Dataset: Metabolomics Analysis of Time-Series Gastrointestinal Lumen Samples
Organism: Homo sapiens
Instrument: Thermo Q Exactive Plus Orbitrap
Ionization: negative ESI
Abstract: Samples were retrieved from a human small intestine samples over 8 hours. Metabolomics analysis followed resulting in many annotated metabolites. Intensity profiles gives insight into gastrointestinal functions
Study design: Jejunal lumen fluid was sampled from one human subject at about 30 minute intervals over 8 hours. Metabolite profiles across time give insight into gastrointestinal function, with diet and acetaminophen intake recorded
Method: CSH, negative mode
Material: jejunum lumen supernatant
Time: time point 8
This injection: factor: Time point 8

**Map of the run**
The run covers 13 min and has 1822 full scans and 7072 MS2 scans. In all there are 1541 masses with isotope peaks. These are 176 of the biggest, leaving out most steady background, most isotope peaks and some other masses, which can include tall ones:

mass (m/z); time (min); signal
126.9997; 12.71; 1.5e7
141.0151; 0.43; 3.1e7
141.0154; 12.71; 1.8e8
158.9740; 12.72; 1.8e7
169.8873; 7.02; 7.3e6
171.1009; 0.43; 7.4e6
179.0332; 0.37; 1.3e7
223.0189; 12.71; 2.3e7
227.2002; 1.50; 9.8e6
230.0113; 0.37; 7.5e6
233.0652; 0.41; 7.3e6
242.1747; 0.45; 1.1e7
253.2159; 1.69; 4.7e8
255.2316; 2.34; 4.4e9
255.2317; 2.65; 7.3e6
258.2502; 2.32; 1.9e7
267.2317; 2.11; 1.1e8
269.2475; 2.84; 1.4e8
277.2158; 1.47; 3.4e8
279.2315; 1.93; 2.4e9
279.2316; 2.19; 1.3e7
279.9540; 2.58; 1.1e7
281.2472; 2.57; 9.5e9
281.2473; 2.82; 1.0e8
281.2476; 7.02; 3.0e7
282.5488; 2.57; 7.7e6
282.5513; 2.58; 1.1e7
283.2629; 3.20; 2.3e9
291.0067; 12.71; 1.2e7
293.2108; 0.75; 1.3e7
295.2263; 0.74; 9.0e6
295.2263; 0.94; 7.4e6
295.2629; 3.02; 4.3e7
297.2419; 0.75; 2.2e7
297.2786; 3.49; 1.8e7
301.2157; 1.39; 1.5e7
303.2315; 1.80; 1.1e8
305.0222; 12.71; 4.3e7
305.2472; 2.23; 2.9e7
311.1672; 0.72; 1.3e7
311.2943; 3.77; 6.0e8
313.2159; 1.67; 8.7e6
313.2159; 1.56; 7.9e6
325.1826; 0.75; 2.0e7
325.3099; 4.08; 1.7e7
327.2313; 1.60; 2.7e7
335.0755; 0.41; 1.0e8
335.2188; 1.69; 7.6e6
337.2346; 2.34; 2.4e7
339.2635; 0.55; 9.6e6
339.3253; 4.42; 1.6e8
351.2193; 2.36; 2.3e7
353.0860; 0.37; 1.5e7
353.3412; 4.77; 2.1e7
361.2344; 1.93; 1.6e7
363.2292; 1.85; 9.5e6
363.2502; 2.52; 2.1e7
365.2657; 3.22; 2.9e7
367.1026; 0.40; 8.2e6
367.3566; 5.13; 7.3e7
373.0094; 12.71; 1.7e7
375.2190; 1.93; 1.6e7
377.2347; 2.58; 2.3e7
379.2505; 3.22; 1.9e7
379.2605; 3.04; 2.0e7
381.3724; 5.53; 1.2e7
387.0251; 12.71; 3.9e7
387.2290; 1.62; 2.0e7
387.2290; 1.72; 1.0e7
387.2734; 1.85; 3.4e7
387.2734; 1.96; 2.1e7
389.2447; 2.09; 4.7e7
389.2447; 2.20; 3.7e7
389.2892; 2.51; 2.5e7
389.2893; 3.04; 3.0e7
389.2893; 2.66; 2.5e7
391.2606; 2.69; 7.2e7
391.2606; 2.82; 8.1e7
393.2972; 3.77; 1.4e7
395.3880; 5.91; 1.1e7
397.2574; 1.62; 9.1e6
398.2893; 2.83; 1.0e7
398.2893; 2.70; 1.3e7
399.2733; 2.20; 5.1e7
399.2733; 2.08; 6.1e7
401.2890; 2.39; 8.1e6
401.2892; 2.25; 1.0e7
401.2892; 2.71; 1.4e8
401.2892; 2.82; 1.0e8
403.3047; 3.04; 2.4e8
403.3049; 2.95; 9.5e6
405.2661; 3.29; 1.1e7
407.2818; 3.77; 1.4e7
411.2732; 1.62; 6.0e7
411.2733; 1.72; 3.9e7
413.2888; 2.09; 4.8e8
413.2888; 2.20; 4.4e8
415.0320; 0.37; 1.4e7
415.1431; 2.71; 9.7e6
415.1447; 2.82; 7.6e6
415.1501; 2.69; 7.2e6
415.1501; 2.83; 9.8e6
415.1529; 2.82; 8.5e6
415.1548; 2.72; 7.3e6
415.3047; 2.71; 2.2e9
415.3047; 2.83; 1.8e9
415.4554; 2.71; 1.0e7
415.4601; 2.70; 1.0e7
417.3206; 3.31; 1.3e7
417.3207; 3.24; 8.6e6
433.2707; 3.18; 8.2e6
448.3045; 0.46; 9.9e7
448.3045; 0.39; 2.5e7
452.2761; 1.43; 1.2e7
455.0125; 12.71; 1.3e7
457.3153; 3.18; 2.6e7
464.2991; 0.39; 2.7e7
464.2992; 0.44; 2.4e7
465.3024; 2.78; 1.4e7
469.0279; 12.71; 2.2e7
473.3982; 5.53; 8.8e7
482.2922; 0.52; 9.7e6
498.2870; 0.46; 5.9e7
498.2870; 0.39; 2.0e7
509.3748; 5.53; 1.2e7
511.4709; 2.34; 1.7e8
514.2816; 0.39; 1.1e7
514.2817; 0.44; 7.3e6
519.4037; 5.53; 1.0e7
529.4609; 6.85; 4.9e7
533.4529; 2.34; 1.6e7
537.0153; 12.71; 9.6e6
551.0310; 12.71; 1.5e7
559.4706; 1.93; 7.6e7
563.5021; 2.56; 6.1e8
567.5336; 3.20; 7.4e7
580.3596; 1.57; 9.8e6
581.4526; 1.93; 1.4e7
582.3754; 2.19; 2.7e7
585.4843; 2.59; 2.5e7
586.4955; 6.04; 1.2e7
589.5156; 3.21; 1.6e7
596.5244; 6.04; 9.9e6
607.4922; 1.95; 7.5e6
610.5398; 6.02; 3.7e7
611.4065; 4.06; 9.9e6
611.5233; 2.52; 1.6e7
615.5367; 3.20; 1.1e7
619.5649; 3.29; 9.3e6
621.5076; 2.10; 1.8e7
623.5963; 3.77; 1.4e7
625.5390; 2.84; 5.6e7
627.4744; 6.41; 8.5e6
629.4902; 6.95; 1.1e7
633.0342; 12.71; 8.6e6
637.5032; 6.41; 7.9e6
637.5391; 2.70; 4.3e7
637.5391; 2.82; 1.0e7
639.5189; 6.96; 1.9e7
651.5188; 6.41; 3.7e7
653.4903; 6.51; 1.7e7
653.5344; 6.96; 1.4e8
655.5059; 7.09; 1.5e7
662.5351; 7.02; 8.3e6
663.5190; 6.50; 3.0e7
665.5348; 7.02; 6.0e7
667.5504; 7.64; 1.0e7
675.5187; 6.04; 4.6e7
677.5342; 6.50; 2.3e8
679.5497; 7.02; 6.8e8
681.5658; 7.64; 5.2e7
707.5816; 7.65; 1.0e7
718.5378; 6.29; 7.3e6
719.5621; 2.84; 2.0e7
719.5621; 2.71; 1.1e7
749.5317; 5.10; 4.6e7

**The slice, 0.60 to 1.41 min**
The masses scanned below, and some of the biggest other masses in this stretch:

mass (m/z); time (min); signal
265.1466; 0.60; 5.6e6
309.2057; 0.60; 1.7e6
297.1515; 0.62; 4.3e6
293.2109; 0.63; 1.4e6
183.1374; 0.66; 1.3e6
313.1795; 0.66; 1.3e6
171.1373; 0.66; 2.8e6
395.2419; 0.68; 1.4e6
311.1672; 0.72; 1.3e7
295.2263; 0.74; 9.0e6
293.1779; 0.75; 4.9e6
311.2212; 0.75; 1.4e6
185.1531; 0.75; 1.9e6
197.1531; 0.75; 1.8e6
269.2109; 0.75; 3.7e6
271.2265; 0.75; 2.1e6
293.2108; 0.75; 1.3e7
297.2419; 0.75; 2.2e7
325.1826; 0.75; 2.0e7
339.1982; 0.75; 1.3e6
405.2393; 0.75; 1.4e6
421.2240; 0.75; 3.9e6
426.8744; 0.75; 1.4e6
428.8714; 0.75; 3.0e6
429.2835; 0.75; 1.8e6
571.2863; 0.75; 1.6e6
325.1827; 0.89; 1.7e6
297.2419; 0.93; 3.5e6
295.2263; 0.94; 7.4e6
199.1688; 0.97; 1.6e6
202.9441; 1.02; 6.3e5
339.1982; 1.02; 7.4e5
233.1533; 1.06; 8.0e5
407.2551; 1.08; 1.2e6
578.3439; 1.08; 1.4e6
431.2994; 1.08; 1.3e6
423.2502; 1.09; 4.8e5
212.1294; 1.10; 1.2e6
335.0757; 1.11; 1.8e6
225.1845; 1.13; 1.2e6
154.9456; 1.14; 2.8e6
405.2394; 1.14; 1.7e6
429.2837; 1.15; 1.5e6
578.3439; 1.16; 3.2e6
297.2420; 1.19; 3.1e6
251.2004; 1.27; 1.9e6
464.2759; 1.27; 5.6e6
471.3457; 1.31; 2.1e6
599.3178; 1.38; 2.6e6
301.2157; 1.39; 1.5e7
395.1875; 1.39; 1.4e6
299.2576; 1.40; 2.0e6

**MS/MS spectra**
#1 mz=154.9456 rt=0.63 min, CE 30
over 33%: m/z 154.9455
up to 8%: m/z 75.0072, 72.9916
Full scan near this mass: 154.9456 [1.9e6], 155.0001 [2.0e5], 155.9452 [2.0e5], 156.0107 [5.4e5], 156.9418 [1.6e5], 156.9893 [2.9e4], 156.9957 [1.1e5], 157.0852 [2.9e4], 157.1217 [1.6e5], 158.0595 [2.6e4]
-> Best ion formula, uncertain: C7HCl2-. Possibly formed in the source.

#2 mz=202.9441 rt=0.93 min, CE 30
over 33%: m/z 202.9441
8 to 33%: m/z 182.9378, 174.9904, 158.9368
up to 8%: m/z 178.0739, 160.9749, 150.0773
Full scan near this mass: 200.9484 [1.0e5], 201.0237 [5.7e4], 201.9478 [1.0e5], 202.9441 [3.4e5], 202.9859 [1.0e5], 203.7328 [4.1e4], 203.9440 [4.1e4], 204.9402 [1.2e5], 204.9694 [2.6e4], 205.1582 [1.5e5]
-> Likely inorganic or metal-containing ion. (p = 0.80)

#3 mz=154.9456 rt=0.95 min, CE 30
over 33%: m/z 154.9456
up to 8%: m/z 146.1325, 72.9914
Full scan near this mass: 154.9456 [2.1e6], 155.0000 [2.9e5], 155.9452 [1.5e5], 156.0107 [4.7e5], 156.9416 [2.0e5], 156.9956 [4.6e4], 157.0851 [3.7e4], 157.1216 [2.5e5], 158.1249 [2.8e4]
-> Best ion formula, uncertain: C7HCl2-. Possibly formed in the source.

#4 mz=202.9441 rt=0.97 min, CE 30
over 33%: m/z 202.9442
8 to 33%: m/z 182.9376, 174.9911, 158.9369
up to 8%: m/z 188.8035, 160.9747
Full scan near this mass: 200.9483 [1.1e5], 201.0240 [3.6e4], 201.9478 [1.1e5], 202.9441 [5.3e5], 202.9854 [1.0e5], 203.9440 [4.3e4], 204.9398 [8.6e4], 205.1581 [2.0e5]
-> Likely inorganic or metal-containing ion. (p = 0.80)

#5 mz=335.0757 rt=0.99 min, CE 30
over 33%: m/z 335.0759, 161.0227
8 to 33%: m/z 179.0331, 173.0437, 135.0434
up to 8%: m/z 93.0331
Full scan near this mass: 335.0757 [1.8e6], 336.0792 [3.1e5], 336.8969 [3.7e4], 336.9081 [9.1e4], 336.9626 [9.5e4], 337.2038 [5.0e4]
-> Ion C16H15O8-, likely [M-H]- of C16H16O8; structure open. (p = 0.87). Likely class: Cinnamic acids and derivatives.
Annotated peaks:
- 93.0331 = C6H5O-
- 135.0434 = C8H7O2-
- 161.0227 = C9H5O3-
- 173.0437 = C7H9O5-
- 179.0331 = C9H7O4-
- 335.0759 = precursor
Structure candidates for C16H16O8 [M-H]-, most likely first:
- 3-Caffeoylquinic acid lactone, O=C(C=Cc1ccc(O)c(O)c1)OC1CC2(O)CC(OC2=O)C1O 10%
- 4-Caffeoyl-1,5-quinide, O=C(C=Cc1ccc(O)c(O)c1)OC1C(O)CC2(O)CC1OC2=O 9%
- 4-o-caffeoylshikimic acid, O=C(C=Cc1ccc(O)c(O)c1)OC1C(O)C=C(C(=O)O)CC1O 4%
- Dactylifric acid, O=C(C=Cc1ccc(O)c(O)c1)OC1C=C(C(=O)O)CC(O)C1O 4%
- O=C(C=Cc1ccc(O)c(O)c1)OC1CC2(O)CC(O)C1OC2=O 3%
- something else 70%

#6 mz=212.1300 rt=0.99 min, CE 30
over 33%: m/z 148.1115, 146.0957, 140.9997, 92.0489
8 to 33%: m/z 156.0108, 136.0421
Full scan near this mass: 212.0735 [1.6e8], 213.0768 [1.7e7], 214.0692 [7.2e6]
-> Formula candidates: C11H18NO3- 0.44. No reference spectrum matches. The spectrum may be mixed.

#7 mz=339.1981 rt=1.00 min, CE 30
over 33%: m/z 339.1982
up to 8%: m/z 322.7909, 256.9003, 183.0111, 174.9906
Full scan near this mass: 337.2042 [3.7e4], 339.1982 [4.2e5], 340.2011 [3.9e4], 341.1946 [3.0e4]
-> Best ion formula, uncertain: C19H31O3S-. This scan alone may not settle the call.

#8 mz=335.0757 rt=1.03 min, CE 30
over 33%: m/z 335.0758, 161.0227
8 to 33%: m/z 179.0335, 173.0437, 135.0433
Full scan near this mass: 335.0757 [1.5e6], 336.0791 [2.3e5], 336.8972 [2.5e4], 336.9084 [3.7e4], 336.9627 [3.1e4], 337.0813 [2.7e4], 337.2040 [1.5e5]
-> Ion C16H15O8-, likely [M-H]- of C16H16O8; structure open. (p = 0.87). Likely class: Cinnamic acids and derivatives.
Annotated peaks:
- 135.0433 = C8H7O2-
- 161.0227 = C9H5O3-
- 173.0437 = C7H9O5-
- 179.0335 = C9H7O4-
- 335.0758 = precursor
Structure candidates for C16H16O8 [M-H]-, most likely first:
- 3-Caffeoylquinic acid lactone, O=C(C=Cc1ccc(O)c(O)c1)OC1CC2(O)CC(OC2=O)C1O 10%
- 4-Caffeoyl-1,5-quinide, O=C(C=Cc1ccc(O)c(O)c1)OC1C(O)CC2(O)CC1OC2=O 9%
- 4-o-caffeoylshikimic acid, O=C(C=Cc1ccc(O)c(O)c1)OC1C(O)C=C(C(=O)O)CC1O 4%
- Dactylifric acid, O=C(C=Cc1ccc(O)c(O)c1)OC1C=C(C(=O)O)CC(O)C1O 4%
- O=C(C=Cc1ccc(O)c(O)c1)OC1CC2(O)CC(O)C1OC2=O 3%
- something else 70%

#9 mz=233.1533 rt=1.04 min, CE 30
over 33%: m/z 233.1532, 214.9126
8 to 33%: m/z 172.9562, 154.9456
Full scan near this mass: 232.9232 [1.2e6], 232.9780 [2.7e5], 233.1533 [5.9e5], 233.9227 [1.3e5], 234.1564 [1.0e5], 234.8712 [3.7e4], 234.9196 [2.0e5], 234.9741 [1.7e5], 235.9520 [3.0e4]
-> Best ion formula, uncertain: C15H21O2-. This spectrum alone may not be enough to confirm it. The spectrum may be mixed.

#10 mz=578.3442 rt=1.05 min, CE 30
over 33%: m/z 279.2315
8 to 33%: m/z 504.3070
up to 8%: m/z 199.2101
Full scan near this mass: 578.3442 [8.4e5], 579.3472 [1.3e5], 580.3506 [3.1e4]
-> Tentatively the lipid LPC 18:2 (C26H50NO7P, [M+CH3COO]-). (p = 0.67).
Annotated peaks:
- 279.2315 = C18H31O2-
- 504.3070 = C25H47NO7P-

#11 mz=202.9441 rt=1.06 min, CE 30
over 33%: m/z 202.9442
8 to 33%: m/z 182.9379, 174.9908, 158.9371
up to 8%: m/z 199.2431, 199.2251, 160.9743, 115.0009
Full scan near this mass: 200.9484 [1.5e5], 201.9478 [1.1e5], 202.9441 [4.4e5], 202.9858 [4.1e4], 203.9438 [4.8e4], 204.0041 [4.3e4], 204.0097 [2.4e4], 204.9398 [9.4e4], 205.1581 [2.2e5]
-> Likely inorganic or metal-containing ion. (p = 0.80)

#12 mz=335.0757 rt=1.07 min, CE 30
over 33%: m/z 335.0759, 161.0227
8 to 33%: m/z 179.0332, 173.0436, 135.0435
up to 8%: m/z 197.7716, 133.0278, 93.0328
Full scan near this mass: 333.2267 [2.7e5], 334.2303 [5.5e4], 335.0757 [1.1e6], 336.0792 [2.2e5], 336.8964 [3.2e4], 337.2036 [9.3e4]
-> Ion C16H15O8-, likely [M-H]- of C16H16O8; structure open. (p = 0.87). Likely class: Cinnamic acids and derivatives.
Annotated peaks:
- 93.0328 = C6H5O-
- 133.0278 = C8H5O2-
- 135.0435 = C8H7O2-
- 161.0227 = C9H5O3-
- 173.0436 = C7H9O5-
- 179.0332 = C9H7O4-
- 335.0759 = precursor
Structure candidates for C16H16O8 [M-H]-, most likely first:
- 3-Caffeoylquinic acid lactone, O=C(C=Cc1ccc(O)c(O)c1)OC1CC2(O)CC(OC2=O)C1O 10%
- 4-Caffeoyl-1,5-quinide, O=C(C=Cc1ccc(O)c(O)c1)OC1C(O)CC2(O)CC1OC2=O 9%
- 4-o-caffeoylshikimic acid, O=C(C=Cc1ccc(O)c(O)c1)OC1C(O)C=C(C(=O)O)CC1O 4%
- Dactylifric acid, O=C(C=Cc1ccc(O)c(O)c1)OC1C=C(C(=O)O)CC(O)C1O 4%
- O=C(C=Cc1ccc(O)c(O)c1)OC1CC2(O)CC(O)C1OC2=O 3%
- something else 70%

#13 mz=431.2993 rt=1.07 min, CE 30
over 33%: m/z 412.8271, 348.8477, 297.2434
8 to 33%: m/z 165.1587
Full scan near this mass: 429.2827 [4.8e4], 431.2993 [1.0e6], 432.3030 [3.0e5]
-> Best ion formula, uncertain: C23H43O7-. (p = 0.58).
Annotated peaks:
- 297.2434 = C18H33O3-

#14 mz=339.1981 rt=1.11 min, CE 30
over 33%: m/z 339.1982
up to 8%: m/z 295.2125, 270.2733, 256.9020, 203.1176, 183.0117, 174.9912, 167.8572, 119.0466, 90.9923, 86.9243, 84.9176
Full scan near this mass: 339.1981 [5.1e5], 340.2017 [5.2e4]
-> Best ion formula, uncertain: C19H31O3S-. This scan alone may not settle the call.

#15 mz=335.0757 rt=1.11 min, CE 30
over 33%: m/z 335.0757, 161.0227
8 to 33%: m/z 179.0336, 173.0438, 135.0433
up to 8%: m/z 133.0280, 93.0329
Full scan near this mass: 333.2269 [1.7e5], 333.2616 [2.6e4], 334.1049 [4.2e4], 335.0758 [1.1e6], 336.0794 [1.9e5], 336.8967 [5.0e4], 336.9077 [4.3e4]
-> Ion C16H15O8-, likely [M-H]- of C16H16O8; structure open. (p = 0.87). Likely class: Cinnamic acids and derivatives.
Annotated peaks:
- 93.0329 = C6H5O-
- 133.0280 = C8H5O2-
- 135.0433 = C8H7O2-
- 161.0227 = C9H5O3-
- 173.0438 = C7H9O5-
- 179.0336 = C9H7O4-
- 335.0757 = precursor
Structure candidates for C16H16O8 [M-H]-, most likely first:
- 3-Caffeoylquinic acid lactone, O=C(C=Cc1ccc(O)c(O)c1)OC1CC2(O)CC(OC2=O)C1O 10%
- 4-Caffeoyl-1,5-quinide, O=C(C=Cc1ccc(O)c(O)c1)OC1C(O)CC2(O)CC1OC2=O 9%
- 4-o-caffeoylshikimic acid, O=C(C=Cc1ccc(O)c(O)c1)OC1C(O)C=C(C(=O)O)CC1O 4%
- Dactylifric acid, O=C(C=Cc1ccc(O)c(O)c1)OC1C=C(C(=O)O)CC(O)C1O 4%
- O=C(C=Cc1ccc(O)c(O)c1)OC1CC2(O)CC(O)C1OC2=O 3%
- something else 70%

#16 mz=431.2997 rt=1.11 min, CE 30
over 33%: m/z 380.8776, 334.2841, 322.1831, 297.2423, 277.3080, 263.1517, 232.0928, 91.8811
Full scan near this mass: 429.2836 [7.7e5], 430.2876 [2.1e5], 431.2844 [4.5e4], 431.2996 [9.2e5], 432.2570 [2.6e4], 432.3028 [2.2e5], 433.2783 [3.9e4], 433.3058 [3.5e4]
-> Best ion formula, uncertain: C23H43O7-.

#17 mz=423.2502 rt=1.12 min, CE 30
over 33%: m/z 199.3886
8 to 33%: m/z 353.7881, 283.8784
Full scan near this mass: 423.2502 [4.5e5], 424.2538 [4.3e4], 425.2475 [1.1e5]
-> Best ion formula, uncertain: C20H40O7P-. Another ion of the same compound would help confirm this. Some main peaks are unassigned, so the spectrum may be mixed.

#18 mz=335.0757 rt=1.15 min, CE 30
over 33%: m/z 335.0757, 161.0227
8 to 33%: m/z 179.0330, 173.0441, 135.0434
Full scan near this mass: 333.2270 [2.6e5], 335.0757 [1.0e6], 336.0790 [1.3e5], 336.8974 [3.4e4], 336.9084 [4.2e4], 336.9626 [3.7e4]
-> Ion C16H15O8-, likely [M-H]- of C16H16O8; structure open. (p = 0.87). Likely class: Cinnamic acids and derivatives.
Annotated peaks:
- 135.0434 = C8H7O2-
- 161.0227 = C9H5O3-
- 173.0441 = C7H9O5-
- 179.0330 = C9H7O4-
- 335.0757 = precursor
Structure candidates for C16H16O8 [M-H]-, most likely first:
- 3-Caffeoylquinic acid lactone, O=C(C=Cc1ccc(O)c(O)c1)OC1CC2(O)CC(OC2=O)C1O 10%
- 4-Caffeoyl-1,5-quinide, O=C(C=Cc1ccc(O)c(O)c1)OC1C(O)CC2(O)CC1OC2=O 9%
- 4-o-caffeoylshikimic acid, O=C(C=Cc1ccc(O)c(O)c1)OC1C(O)C=C(C(=O)O)CC1O 4%
- Dactylifric acid, O=C(C=Cc1ccc(O)c(O)c1)OC1C=C(C(=O)O)CC(O)C1O 4%
- O=C(C=Cc1ccc(O)c(O)c1)OC1CC2(O)CC(O)C1OC2=O 3%
- something else 70%

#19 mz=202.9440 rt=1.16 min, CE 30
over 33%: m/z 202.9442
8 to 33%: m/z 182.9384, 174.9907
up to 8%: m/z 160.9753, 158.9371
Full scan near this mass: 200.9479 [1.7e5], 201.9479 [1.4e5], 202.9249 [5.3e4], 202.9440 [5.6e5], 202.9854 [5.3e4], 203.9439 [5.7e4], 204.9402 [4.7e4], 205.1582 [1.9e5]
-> Likely inorganic or metal-containing ion. (p = 0.80)

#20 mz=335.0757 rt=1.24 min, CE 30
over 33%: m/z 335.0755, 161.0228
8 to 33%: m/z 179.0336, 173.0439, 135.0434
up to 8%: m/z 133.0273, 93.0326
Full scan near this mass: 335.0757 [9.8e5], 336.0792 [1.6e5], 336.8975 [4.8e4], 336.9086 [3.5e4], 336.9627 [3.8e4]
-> Ion C16H15O8-, likely [M-H]- of C16H16O8; structure open. (p = 0.87). Likely class: Cinnamic acids and derivatives.
Annotated peaks:
- 135.0434 = C8H7O2-
- 161.0228 = C9H5O3-
- 173.0439 = C7H9O5-
- 179.0336 = C9H7O4-
- 335.0755 = precursor
Structure candidates for C16H16O8 [M-H]-, most likely first:
- 3-Caffeoylquinic acid lactone, O=C(C=Cc1ccc(O)c(O)c1)OC1CC2(O)CC(OC2=O)C1O 10%
- 4-Caffeoyl-1,5-quinide, O=C(C=Cc1ccc(O)c(O)c1)OC1C(O)CC2(O)CC1OC2=O 9%
- 4-o-caffeoylshikimic acid, O=C(C=Cc1ccc(O)c(O)c1)OC1C(O)C=C(C(=O)O)CC1O 4%
- Dactylifric acid, O=C(C=Cc1ccc(O)c(O)c1)OC1C=C(C(=O)O)CC(O)C1O 4%
- O=C(C=Cc1ccc(O)c(O)c1)OC1CC2(O)CC(O)C1OC2=O 3%
- something else 70%

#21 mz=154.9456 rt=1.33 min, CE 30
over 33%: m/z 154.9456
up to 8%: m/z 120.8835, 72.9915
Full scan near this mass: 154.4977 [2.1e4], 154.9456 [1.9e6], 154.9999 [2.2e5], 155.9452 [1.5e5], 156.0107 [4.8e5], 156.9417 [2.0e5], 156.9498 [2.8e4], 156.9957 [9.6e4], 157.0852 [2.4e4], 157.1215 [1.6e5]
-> Best ion formula, uncertain: C7HCl2-. Possibly formed in the source.

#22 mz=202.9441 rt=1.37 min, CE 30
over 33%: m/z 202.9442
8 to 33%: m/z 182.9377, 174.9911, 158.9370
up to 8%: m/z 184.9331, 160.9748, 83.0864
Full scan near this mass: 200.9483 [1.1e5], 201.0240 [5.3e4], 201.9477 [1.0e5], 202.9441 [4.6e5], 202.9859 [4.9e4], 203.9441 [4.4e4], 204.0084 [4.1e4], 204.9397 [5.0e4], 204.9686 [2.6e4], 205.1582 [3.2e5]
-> Likely inorganic or metal-containing ion. (p = 0.80)

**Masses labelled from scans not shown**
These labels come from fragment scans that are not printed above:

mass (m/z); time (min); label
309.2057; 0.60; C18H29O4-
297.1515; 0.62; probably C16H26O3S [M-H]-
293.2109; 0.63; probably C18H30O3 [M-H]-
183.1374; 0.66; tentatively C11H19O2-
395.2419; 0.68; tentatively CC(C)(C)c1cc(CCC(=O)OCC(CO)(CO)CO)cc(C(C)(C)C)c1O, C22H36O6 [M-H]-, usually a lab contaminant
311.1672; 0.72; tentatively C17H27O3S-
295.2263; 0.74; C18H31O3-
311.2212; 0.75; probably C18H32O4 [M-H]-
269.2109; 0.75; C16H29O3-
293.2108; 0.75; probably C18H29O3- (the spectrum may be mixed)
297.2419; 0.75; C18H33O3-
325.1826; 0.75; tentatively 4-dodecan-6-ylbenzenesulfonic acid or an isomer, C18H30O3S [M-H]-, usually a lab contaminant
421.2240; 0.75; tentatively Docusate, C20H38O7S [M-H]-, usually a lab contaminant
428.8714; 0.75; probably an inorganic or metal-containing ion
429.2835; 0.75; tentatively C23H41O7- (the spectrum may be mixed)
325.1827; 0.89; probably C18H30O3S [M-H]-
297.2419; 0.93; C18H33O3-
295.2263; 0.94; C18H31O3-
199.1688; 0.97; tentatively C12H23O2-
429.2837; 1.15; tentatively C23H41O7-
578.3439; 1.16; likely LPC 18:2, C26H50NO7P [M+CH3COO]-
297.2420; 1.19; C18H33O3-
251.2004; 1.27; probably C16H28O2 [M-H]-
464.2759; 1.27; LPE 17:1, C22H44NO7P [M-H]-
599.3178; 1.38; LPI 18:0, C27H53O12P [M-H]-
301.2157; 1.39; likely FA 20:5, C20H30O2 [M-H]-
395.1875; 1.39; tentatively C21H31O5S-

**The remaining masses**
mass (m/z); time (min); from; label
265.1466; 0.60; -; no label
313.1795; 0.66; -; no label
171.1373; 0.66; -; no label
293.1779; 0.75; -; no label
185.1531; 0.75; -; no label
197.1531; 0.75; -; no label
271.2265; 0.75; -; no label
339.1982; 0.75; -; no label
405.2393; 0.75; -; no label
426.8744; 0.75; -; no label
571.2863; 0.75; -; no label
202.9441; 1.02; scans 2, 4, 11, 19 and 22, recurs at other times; probably an inorganic or metal-containing ion (perhaps background, or a peak's tail)
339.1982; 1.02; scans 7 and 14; tentatively C19H31O3S-
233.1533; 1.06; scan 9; tentatively C15H21O2- (the spectrum may be mixed)
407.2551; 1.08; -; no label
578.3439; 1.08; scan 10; tentatively LPC 18:2, C26H50NO7P [M+CH3COO]-
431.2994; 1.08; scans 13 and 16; tentatively C23H43O7-
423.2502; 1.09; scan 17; tentatively C20H40O7P- (the spectrum may be mixed)
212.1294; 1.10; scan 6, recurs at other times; no label (perhaps background, or a peak's tail)
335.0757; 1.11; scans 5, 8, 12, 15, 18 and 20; probably C16H16O8 [M-H]-
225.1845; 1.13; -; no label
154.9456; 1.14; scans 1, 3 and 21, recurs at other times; tentatively C7HCl2- (perhaps background, or a peak's tail)
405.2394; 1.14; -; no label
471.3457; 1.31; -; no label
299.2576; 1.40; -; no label